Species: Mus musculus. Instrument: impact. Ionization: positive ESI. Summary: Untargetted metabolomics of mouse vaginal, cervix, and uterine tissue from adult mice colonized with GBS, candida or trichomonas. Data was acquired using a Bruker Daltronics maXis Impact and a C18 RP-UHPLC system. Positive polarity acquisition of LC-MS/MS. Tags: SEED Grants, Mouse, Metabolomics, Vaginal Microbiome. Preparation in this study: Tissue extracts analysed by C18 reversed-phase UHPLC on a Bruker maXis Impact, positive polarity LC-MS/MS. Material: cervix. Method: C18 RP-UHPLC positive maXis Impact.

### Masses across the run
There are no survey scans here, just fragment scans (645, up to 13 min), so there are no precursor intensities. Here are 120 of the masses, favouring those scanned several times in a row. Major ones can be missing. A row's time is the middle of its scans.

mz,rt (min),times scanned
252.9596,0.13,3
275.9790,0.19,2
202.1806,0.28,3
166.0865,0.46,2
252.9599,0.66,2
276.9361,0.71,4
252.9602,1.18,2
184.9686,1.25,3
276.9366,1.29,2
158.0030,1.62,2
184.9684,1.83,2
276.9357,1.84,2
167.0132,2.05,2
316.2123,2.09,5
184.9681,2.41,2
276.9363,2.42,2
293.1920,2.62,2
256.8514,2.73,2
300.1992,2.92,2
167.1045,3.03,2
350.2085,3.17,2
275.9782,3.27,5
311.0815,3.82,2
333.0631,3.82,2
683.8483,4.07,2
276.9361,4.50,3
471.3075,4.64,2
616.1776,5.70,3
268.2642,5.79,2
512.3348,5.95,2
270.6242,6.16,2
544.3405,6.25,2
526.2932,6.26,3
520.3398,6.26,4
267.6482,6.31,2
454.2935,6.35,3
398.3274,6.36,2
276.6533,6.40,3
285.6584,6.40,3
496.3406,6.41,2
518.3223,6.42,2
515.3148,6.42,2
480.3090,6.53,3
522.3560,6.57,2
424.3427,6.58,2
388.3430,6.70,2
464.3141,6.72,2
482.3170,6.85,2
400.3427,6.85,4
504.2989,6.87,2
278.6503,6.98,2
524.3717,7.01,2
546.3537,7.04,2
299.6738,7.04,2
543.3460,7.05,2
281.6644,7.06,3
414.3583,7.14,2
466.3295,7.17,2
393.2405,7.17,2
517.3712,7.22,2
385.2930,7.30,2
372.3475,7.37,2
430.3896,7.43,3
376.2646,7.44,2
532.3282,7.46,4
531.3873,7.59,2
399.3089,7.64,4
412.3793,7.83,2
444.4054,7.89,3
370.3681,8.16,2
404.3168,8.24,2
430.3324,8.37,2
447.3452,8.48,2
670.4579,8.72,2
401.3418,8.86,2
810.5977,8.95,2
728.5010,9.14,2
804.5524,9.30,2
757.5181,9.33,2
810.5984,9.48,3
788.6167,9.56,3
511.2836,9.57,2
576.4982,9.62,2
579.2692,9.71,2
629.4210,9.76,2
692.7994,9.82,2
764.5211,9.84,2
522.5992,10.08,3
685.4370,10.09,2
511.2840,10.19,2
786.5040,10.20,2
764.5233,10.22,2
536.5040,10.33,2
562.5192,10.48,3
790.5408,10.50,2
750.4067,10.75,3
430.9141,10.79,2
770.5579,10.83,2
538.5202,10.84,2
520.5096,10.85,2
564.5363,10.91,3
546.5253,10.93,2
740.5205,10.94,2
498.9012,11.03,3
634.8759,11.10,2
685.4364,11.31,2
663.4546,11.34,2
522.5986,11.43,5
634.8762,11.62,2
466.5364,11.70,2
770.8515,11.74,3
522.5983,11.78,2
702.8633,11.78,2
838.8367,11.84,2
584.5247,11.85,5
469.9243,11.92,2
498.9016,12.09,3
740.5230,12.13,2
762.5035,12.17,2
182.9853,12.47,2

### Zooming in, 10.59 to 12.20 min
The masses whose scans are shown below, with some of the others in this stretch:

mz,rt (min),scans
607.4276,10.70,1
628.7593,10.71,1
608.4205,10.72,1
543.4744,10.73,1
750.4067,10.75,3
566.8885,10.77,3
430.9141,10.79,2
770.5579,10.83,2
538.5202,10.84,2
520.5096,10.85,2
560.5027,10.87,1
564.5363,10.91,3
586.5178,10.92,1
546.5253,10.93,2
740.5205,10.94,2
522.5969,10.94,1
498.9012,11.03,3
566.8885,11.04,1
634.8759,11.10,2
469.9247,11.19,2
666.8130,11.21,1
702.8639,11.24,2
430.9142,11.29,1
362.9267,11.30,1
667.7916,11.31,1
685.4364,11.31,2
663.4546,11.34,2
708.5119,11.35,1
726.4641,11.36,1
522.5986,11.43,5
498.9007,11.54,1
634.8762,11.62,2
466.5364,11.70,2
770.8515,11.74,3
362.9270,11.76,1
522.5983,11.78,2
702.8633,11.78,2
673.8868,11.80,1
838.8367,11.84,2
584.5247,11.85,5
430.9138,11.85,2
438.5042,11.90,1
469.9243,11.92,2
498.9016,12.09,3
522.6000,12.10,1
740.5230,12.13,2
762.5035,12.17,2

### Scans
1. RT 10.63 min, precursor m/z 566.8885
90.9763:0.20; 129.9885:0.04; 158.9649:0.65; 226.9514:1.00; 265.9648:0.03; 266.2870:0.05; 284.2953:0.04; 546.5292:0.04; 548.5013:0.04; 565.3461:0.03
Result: Likely salt cluster ion.

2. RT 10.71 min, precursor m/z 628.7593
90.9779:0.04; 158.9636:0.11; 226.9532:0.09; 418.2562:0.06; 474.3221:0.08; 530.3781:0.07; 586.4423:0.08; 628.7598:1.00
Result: Likely inorganic or metal-containing ion. This scan alone may not settle the call.

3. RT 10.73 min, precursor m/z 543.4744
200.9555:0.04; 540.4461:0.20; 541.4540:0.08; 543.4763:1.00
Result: Tentative composition C34H64NaO3+. This ion alone may not settle the call.

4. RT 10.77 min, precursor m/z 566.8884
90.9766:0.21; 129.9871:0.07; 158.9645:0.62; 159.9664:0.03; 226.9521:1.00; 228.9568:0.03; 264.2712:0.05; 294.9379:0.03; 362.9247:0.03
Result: Likely salt cluster ion.

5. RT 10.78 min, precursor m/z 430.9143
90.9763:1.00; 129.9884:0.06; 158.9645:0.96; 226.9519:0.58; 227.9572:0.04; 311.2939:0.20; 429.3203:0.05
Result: Likely salt cluster ion.

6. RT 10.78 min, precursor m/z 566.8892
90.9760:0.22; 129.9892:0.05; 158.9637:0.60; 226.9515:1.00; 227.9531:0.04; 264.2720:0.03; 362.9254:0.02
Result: Likely salt cluster ion.

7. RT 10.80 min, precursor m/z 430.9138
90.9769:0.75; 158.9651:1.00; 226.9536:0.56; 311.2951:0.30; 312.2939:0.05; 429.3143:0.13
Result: Likely salt cluster ion.

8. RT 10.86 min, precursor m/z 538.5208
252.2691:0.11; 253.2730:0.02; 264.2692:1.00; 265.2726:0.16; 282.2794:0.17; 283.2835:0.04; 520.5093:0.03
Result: [M+H]+ of Cer 18:1;O2/16:0, C34H67NO3 (rule-based lipid annotation). Double-bond positions are not determined.
Peak formulas, by exact mass:
- 252.2691 = C17H34N+
- 264.2692 = C18H34N+
- 282.2794 = C18H36NO+

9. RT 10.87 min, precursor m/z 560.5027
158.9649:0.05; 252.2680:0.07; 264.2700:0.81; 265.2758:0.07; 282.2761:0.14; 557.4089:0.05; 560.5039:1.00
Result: Comes out with scan 8, and together they fit one molecule, C34H67NO3, as [M+H]+ there and [M+Na]+ here. Likely the lipid Cer 34:1;O2 (C34H67NO3, [M+Na]+). This ion alone may not settle the call.
Peak formulas, by exact mass:
- 252.2680 = C17H34N+
- 264.2700 = C18H34N+
- 560.5039 = C34H67NNaO3+ precursor

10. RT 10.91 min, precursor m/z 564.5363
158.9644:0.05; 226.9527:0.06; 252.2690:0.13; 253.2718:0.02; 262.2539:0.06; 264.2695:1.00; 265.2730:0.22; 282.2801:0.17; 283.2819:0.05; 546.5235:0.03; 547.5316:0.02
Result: Lipid: Cer 18:1;O2/18:1 (C36H69NO3, [M+H]+). Double-bond positions are not determined.
Peak formulas, by exact mass:
- 252.2690 = C17H34N+
- 262.2539 = C18H32N+
- 264.2695 = C18H34N+
- 282.2801 = C18H36NO+

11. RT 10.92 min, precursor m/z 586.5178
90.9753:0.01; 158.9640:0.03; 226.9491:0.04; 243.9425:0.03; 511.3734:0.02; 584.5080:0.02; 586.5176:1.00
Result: Comes out with scan 10, and together they fit one molecule, C36H69NO3, as [M+H]+ there and [M+Na]+ here. The ion is then C36H69NNaO3+.

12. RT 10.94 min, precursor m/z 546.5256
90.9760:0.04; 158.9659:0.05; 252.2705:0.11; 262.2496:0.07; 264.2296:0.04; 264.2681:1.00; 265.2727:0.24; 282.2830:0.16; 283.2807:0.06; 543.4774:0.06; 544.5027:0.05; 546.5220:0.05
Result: Appears at about the same time as scan 10, and together they fit one molecule, C36H69NO3, as [M+H]+ there and [M+H-H2O]+ here. Level 3: Cer 18:1;O2/18:1 | C36H69NO3 | [M+H-H2O]+. Double-bond positions are not determined.
Peak formulas, by exact mass:
- 264.2681 = C18H34N+
- 546.5220 = C36H68NO2+ precursor

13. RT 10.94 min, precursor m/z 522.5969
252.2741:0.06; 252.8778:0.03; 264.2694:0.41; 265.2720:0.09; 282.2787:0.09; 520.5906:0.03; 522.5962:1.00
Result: Tentative composition C36H76N+. This scan alone may not settle the call.

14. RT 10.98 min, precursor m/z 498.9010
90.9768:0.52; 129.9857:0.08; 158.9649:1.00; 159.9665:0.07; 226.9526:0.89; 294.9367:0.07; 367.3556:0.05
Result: Likely salt cluster ion.

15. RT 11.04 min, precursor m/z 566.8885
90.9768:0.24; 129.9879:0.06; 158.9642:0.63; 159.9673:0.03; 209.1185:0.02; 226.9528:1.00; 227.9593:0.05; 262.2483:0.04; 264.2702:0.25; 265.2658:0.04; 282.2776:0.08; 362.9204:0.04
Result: Likely salt cluster ion.

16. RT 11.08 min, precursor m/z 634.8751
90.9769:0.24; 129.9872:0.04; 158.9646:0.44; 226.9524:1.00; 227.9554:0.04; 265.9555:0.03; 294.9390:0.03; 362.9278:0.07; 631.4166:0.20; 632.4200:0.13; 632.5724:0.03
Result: Likely salt cluster ion.

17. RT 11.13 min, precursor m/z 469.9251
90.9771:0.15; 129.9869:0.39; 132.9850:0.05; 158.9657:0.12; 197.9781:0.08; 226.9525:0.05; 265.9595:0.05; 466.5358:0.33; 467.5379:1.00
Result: Likely inorganic or metal-containing ion.

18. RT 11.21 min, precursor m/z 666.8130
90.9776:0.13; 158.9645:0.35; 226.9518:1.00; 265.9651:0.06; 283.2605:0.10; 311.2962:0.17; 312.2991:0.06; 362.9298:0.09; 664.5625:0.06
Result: Likely inorganic or metal-containing ion.

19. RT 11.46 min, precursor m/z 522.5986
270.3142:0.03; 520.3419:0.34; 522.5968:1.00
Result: Ion formula C36H76N+; adduct and structure open. This scan alone may not settle the call.

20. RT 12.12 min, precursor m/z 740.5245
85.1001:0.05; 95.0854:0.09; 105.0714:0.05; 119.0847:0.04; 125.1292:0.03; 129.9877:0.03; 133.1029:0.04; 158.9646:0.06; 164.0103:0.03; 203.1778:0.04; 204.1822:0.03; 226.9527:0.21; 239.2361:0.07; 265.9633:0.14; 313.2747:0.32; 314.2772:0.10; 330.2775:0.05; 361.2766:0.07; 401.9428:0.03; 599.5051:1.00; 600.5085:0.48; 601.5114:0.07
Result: [M+H]+ of PE 36:4, C41H74NO8P (rule-based lipid annotation).
Peak formulas, by exact mass:
- 95.0854 = C7H11+
- 313.2747 = C19H37O3+
- 599.5051 = C39H67O4+ loss of C2H8NO4P

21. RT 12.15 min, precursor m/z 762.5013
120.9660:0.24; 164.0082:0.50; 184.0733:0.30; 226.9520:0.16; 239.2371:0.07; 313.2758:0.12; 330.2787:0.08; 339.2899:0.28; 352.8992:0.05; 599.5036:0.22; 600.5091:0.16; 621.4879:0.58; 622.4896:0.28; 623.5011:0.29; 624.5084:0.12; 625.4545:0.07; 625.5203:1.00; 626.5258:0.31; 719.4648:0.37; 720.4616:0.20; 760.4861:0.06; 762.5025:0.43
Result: Elutes with scan 20, and the two masses fit one molecule, C41H74NO8P, as [M+H]+ there and [M+Na]+ here. So this ion is probably C41H74NNaO8P+.
Peak formulas, by exact mass:
- 164.0082 = C2H8NNaO4P+
- 239.2371 = C16H31O+
- 313.2758 = C22H35N+•
- 330.2787 = C22H36NO+
- 339.2899 = C21H39O3+
- 719.4648 = C39H69NaO8P+ loss of C2H5N
- 762.5025 = C41H74NNaO8P+ precursor

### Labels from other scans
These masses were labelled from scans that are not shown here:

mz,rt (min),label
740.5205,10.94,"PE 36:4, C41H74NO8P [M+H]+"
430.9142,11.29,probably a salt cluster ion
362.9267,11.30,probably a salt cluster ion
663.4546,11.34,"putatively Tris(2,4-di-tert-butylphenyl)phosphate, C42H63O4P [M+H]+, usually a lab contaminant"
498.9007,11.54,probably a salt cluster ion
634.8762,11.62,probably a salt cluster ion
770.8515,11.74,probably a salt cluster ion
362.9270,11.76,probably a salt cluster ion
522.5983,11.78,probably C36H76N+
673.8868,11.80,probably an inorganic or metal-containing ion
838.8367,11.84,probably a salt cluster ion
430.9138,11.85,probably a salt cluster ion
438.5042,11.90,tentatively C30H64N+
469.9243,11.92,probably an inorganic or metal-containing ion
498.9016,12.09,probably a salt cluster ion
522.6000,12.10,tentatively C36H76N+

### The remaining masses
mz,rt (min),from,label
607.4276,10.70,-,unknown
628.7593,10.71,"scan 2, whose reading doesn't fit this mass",unknown
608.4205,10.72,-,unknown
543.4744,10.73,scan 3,tentatively C34H64NaO3+
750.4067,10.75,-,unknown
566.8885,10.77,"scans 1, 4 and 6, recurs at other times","probably a salt cluster ion (perhaps background, or a peak's tail)"
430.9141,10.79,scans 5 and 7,probably a salt cluster ion
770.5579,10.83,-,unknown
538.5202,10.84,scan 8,"Cer 18:1;O2/16:0, C34H67NO3 [M+H]+"
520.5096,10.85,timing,probably [M+H-H2O]+ of the molecule that gives 538.5202 (Cer 18:1;O2/16:0)
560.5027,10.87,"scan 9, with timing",probably [M+Na]+ of the molecule that gives 538.5202 (Cer 18:1;O2/16:0)
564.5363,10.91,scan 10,"Cer 18:1;O2/18:1, C36H69NO3 [M+H]+"
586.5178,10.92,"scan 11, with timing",probably [M+Na]+ of the molecule that gives 564.5363 (Cer 18:1;O2/18:1)
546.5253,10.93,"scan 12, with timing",probably [M+H-H2O]+ of the molecule that gives 564.5363 (Cer 18:1;O2/18:1)
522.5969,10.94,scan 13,tentatively C36H76N+
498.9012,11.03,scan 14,probably a salt cluster ion
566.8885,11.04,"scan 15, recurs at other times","probably a salt cluster ion (perhaps background, or a peak's tail)"
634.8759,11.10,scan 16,probably a salt cluster ion
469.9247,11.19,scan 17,probably an inorganic or metal-containing ion
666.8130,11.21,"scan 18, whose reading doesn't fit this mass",unknown
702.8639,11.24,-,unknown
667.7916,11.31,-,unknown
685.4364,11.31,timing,"probably [M+Na]+ of the molecule that gives 663.4546 (putatively Tris(2,4-di-tert-butylphenyl)phosphate), usually a lab contaminant"
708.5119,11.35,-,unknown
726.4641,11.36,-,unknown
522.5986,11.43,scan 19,probably C36H76N+
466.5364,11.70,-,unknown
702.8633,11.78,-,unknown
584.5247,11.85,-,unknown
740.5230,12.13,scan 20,"PE 36:4, C41H74NO8P [M+H]+"
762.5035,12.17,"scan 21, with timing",probably [M+Na]+ of the molecule that gives 740.5230 (PE 36:4)

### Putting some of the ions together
- At 10.84 min, 3 masses probably come from one molecule, Cer 18:1;O2/16:0 (C34H67NO3): 538.5202 [M+H]+, 560.5027 [M+Na]+ and 520.5096 [M+H-H2O]+.
- At 10.91 min, 3 masses probably come from one molecule, Cer 18:1;O2/18:1 (C36H69NO3): 564.5363 [M+H]+, 586.5178 [M+Na]+ and 546.5253 [M+H-H2O]+.
- At 11.34 min, 2 masses probably come from one molecule, putatively Tris(2,4-di-tert-butylphenyl)phosphate (C42H63O4P), usually a lab contaminant: 663.4546 [M+H]+ and 685.4364 [M+Na]+.
- At 12.13 min, 2 masses probably come from one molecule, PE 36:4 (C41H74NO8P): 740.5230 [M+H]+ and 762.5035 [M+Na]+.